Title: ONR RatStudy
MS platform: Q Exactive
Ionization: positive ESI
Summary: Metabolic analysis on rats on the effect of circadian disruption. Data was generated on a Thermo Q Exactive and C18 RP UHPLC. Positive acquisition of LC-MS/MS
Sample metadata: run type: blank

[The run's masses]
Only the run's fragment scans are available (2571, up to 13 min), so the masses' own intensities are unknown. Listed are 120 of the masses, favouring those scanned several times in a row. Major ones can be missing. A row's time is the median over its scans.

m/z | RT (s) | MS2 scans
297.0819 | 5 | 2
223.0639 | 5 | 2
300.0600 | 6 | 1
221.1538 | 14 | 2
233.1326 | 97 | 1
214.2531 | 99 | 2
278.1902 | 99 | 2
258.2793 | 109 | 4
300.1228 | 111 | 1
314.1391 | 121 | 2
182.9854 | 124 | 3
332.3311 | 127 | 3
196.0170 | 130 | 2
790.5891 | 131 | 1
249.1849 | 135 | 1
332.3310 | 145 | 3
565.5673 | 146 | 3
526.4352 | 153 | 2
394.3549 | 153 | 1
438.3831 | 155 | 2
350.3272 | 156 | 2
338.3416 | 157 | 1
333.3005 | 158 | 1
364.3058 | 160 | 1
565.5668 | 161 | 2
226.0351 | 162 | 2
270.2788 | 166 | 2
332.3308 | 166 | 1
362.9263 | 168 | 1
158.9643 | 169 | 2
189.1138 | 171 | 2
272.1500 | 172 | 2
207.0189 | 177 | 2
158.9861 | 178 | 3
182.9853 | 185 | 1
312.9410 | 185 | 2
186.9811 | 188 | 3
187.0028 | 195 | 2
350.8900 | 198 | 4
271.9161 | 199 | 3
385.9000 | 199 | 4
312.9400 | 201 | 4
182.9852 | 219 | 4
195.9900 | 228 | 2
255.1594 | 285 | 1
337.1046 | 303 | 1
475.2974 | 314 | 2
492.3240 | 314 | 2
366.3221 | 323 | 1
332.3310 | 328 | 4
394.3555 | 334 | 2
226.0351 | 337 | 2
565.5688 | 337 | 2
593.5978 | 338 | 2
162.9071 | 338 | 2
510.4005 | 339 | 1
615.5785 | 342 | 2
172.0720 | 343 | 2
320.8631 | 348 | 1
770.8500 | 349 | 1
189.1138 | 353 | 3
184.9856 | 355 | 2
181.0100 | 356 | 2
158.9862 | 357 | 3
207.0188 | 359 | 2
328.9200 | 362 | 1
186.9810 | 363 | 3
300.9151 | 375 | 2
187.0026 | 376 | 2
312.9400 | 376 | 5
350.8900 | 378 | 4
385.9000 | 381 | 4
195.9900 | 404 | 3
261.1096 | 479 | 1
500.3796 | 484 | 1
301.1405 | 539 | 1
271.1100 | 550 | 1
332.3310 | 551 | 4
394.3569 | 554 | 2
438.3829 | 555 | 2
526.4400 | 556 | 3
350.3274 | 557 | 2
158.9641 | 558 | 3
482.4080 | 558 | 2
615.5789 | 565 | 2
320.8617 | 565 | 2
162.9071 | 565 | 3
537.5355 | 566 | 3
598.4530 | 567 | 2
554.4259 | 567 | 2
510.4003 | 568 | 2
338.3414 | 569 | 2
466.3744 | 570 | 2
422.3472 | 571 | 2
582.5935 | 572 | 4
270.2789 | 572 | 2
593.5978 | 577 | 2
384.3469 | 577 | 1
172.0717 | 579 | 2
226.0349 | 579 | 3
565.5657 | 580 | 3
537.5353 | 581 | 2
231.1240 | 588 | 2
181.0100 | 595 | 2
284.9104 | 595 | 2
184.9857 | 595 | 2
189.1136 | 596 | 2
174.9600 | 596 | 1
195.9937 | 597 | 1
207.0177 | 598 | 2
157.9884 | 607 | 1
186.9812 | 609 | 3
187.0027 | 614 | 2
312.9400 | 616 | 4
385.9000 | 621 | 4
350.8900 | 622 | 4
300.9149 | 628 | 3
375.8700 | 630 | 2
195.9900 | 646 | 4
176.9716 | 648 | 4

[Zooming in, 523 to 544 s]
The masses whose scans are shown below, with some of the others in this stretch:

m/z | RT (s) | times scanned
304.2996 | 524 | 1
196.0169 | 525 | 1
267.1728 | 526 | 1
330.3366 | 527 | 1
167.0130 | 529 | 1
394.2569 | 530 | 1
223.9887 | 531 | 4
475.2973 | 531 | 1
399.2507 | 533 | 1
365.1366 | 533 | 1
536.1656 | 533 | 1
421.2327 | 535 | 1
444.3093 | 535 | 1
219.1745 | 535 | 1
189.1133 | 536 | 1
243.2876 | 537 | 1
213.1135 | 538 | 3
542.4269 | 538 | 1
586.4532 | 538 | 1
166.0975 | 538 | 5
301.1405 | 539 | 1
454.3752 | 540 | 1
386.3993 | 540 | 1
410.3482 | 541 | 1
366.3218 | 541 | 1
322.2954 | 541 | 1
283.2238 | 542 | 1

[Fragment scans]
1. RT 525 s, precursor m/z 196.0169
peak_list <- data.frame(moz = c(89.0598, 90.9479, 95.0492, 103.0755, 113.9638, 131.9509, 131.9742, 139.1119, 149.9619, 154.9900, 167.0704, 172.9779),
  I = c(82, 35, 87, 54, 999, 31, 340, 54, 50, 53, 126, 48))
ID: Reads as iron adduct ion (FeC6H10N3O+).

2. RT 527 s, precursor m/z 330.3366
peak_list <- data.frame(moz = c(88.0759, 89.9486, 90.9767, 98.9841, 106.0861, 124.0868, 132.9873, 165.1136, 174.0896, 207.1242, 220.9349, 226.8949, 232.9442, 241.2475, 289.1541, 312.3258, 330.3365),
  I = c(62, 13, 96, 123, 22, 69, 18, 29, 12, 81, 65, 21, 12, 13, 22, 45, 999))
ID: Best ion formula, uncertain: C20H44NO2+. This scan alone may not settle the call.

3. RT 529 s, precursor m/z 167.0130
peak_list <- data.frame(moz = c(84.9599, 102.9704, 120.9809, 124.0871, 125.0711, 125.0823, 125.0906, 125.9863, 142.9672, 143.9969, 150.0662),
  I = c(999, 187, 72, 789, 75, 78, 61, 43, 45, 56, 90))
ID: Reads as calcium adduct ion (CaC5H7N2O2+).

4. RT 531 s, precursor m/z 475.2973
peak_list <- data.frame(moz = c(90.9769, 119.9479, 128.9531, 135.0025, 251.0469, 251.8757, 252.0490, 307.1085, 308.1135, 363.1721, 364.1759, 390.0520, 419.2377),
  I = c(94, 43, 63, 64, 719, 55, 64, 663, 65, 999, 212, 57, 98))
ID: C28H44O4P+; most likely C28H43O4P as [M+H]+. No structure assigned. Class: Organic phosphoric acids and derivatives.
Peak assignments:
  m/z 251.0469 C12H12O4P+
  m/z 307.1085 C16H20O4P+
  m/z 363.1721 C20H28O4P+

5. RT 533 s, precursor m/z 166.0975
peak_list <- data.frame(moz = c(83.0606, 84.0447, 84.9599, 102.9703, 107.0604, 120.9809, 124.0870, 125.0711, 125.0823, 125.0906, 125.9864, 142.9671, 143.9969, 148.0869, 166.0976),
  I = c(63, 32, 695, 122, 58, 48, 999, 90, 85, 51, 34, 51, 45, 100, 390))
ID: Best ion formula, uncertain: C8H12N3O+.
Peak assignments:
  m/z 83.0606 C4H7N2+ (C4H5NO lost)
  m/z 107.0604 C6H7N2+ (C2H5NO lost)
  m/z 124.0870 C6H10N3+ (C2H2O lost)
  m/z 125.0711 C6H9N2O+ (C2H3N lost)
  m/z 148.0869 C8H10N3+ (H2O lost)
  m/z 166.0976 precursor
Ranked candidates for C8H11N3O [M+H]+:
  N-(4,6-dimethylpyrimidin-2-yl)acetamide, CC(=O)Nc1nc(C)cc(C)n1: 4%
  1-(4,6-dimethyl-1,3,5-triazin-2-yl)propan-2-one, CC(=O)Cc1nc(C)nc(C)n1: 3%
  N-(2,6-dimethylpyrimidin-4-yl)acetamide, CC(=O)Nc1cc(C)nc(C)n1 (in silico): 3%
  not listed: 90%

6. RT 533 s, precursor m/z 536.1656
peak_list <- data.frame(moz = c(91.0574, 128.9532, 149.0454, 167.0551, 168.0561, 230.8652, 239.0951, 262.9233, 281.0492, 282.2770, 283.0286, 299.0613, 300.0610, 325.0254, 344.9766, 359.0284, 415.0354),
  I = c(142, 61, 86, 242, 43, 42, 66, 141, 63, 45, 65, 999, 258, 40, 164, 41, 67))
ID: Reads as siloxane background ion.

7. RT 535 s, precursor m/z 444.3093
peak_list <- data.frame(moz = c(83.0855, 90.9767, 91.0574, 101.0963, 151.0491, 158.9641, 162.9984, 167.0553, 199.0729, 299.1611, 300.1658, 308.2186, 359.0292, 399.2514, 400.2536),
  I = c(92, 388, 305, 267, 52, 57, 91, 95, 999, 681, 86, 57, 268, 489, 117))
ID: C20H47NO7P+; most likely C20H43O7P as [M+NH4]+. No structure assigned.
Peak assignments:
  m/z 83.0855 C6H11+
  m/z 101.0963 C6H13O+
  m/z 199.0729 C6H16O5P+
  m/z 299.1611 C12H28O6P+
  m/z 399.2514 C18H40O7P+ (C2H7N lost)
Ranked candidates for C20H43O7P [M+NH4]+:
  CCCCCCOCCOP(=O)(OCCOCCCC)OCCOCCCC (in silico): 10%
  not listed: 90%

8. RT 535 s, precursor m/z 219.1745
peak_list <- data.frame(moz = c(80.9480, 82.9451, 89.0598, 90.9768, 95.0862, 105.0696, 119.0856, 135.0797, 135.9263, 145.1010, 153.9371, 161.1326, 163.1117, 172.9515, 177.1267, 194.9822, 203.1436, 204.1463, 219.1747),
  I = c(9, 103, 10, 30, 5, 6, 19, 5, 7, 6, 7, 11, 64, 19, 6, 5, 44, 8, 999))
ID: The ion is C15H23O+.

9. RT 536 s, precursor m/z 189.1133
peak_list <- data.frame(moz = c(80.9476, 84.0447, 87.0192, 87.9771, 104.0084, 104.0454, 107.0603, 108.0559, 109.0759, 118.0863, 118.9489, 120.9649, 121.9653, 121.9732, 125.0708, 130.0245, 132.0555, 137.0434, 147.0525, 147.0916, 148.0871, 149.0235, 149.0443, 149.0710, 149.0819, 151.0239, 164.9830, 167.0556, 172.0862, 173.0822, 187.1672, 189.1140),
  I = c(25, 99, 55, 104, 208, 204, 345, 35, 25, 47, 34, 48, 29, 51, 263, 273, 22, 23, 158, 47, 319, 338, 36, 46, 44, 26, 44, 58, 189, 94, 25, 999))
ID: Best ion formula, uncertain: C10H13N4+. May be an in-source fragment.

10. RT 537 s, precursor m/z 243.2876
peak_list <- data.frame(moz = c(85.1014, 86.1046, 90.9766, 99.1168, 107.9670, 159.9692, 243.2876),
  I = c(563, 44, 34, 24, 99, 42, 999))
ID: The ion is C16H36N+. Class: Organonitrogen compounds. What was isolated is the M+1 isotope of that ion.

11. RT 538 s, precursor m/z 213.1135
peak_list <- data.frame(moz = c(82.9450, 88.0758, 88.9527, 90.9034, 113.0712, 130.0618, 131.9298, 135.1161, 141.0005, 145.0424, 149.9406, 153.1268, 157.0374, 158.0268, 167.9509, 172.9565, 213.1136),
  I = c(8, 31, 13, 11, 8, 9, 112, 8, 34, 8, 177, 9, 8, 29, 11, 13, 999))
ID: Reads as inorganic or metal-containing ion. This scan alone may not settle the call.

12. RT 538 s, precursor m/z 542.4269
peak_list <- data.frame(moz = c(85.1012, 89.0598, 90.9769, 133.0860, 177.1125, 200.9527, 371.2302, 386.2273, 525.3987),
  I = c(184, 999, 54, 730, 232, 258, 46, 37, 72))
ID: Tentatively CCCCCCCCCCCOCCOCCOCCOCCOCCOCCOCCOCCO or a related isomer (C27H56O9, [M+NH4]+). Class: Organooxygen compounds.
Peak assignments:
  m/z 85.1012 C6H13+
  m/z 89.0598 C4H9O2+
  m/z 133.0860 C6H13O3+
  m/z 177.1125 C8H17O4+
  m/z 525.3987 C27H57O9+ (NH3 lost)
Ranked candidates for C27H56O9 [M+NH4]+:
  CCCCCCCCCCCOCCOCCOCCOCCOCCOCCOCCOCCO: 35%
  not listed: 65%

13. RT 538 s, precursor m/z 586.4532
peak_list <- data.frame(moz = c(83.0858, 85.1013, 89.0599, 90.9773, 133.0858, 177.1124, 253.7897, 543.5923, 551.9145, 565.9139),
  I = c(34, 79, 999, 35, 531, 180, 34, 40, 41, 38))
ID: Tentatively CCCCCCCCCCCOCCOCCOCCOCCOCCOCCOCCOCCOCCO or a related isomer (C29H60O10, [M+NH4]+).
Peak assignments:
  m/z 85.1013 C6H13+
  m/z 89.0599 C4H9O2+
  m/z 133.0858 C6H13O3+
  m/z 177.1124 C8H17O4+
Ranked candidates for C29H60O10 [M+NH4]+:
  CCCCCCCCCCCOCCOCCOCCOCCOCCOCCOCCOCCOCCO: 40%
  not listed: 60%

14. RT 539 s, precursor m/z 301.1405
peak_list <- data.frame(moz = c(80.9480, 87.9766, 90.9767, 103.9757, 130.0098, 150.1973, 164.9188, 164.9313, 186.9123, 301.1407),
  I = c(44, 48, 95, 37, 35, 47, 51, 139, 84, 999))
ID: Best ion formula, uncertain: C16H22NaO4+. This scan alone may not settle the call.

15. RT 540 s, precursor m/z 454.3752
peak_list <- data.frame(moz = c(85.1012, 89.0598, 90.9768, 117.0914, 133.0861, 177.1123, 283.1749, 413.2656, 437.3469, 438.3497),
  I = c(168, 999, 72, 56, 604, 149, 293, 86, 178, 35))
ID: Tentatively CCCCCCCCCCCOCCOCCOCCOCCOCCOCCO or a related isomer (C23H48O7, [M+NH4]+). Class: Organooxygen compounds.
Peak assignments:
  m/z 85.1012 C6H13+
  m/z 89.0598 C4H9O2+
  m/z 117.0914 C6H13O2+
  m/z 133.0861 C6H13O3+
  m/z 177.1123 C8H17O4+
  m/z 283.1749 C12H27O7+
  m/z 437.3469 C23H49O7+ (NH3 lost)
Ranked candidates for C23H48O7 [M+NH4]+:
  CCCCCCCCCCCOCCOCCOCCOCCOCCOCCO: 38%
  not listed: 62%

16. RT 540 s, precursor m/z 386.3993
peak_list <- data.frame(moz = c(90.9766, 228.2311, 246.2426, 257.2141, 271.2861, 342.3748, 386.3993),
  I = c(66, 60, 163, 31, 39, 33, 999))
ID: C24H52NO2+; most likely C24H52NO2 as [M]+. No structure assigned. Class: Organonitrogen compounds.
Peak assignments:
  m/z 246.2426 C14H32NO2+
  m/z 342.3748 C22H48NO+ (C2H4O lost)
  m/z 386.3993 precursor
Ranked candidates for C24H52NO2 [M]+:
  didecyl-bis(2-hydroxyethyl)azanium, CCCCCCCCCC[N+](CCO)(CCO)CCCCCCCCCC: 48%
  didecyl-(2,3-dihydroxypropyl)-methylazanium, CCCCCCCCCC[N+](C)(CCCCCCCCCC)CC(O)CO: 15%
  not listed: 37%

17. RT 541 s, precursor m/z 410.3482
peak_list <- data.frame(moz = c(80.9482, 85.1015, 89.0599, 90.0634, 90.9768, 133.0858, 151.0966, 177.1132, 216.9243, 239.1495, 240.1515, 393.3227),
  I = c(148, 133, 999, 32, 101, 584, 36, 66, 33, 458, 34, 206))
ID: Tentatively 2-[2-[2-[2-(2-undecoxyethoxy)ethoxy]ethoxy]ethoxy]ethanol, CCCCCCCCCCCOCCOCCOCCOCCOCCO or a related isomer (C21H44O6, [M+NH4]+).
Peak assignments:
  m/z 85.1015 C6H13+
  m/z 239.1495 C10H23O6+
  m/z 393.3227 C21H45O6+ (NH3 lost)
Ranked candidates for C21H44O6 [M+NH4]+:
  2-[2-[2-[2-(2-undecoxyethoxy)ethoxy]ethoxy]ethoxy]ethanol, CCCCCCCCCCCOCCOCCOCCOCCOCCO: 38%
  CC(C)CCCCCCCCOCCOCCOCCOCCOCCO: 5%
  not listed: 57%

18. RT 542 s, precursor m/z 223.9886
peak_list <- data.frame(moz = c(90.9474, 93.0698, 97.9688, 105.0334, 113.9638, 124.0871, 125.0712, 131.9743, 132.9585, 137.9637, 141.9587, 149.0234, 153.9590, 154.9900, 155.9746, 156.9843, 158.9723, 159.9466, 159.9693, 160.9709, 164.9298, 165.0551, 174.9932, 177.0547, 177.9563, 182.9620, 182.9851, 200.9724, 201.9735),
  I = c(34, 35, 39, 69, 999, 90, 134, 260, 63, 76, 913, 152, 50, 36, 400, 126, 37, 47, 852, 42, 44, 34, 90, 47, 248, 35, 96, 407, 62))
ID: Reads as inorganic or metal-containing ion.

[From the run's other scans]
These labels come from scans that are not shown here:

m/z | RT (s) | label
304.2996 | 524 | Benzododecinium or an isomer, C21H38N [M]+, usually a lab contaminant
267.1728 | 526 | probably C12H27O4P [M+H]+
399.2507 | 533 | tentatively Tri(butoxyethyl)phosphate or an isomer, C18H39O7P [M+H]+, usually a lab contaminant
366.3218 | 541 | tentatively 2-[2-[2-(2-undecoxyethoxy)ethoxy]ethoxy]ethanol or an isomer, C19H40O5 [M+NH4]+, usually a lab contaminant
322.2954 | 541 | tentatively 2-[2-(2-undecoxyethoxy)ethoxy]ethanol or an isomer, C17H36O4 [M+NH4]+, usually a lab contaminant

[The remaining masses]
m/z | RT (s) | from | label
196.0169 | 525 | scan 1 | probably an iron adduct ion
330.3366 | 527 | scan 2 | tentatively C20H44NO2+
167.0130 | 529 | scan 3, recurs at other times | probably a calcium adduct ion (perhaps background, or a peak's tail)
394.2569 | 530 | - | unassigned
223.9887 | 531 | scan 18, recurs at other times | probably an inorganic or metal-containing ion (perhaps background, or a peak's tail)
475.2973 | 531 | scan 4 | probably C28H43O4P [M+H]+
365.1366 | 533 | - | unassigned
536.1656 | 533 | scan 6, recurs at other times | probably a siloxane background ion (perhaps background, or a peak's tail)
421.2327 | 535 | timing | probably [M+Na]+ of the molecule that gives 399.2507 (tentatively Tri(butoxyethyl)phosphate or an isomer), usually a lab contaminant
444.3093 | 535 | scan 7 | probably C20H43O7P [M+NH4]+
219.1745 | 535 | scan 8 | probably C15H23O+
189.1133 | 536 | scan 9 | tentatively C10H13N4+
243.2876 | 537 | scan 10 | perhaps an isotope peak of C16H36N+
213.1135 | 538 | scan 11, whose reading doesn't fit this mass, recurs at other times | unassigned (perhaps background, or a peak's tail)
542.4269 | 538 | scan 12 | tentatively CCCCCCCCCCCOCCOCCOCCOCCOCCOCCOCCOCCO or an isomer, C27H56O9 [M+NH4]+, usually a lab contaminant
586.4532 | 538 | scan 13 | tentatively CCCCCCCCCCCOCCOCCOCCOCCOCCOCCOCCOCCOCCO or an isomer, C29H60O10 [M+NH4]+, usually a lab contaminant
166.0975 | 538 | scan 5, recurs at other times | tentatively C8H12N3O+ (perhaps background, or a peak's tail)
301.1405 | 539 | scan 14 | tentatively C16H22NaO4+
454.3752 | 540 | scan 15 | tentatively CCCCCCCCCCCOCCOCCOCCOCCOCCOCCO or an isomer, C23H48O7 [M+NH4]+, usually a lab contaminant
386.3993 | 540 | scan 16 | probably C24H52NO2 [M]+
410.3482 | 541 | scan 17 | tentatively 2-[2-[2-[2-(2-undecoxyethoxy)ethoxy]ethoxy]ethoxy]ethanol or an isomer, C21H44O6 [M+NH4]+, usually a lab contaminant
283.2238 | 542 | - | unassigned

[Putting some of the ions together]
- At 533 s, 2 masses probably come from one molecule, tentatively Tri(butoxyethyl)phosphate or an isomer (C18H39O7P), usually a lab contaminant: 399.2507 [M+H]+ and 421.2327 [M+Na]+.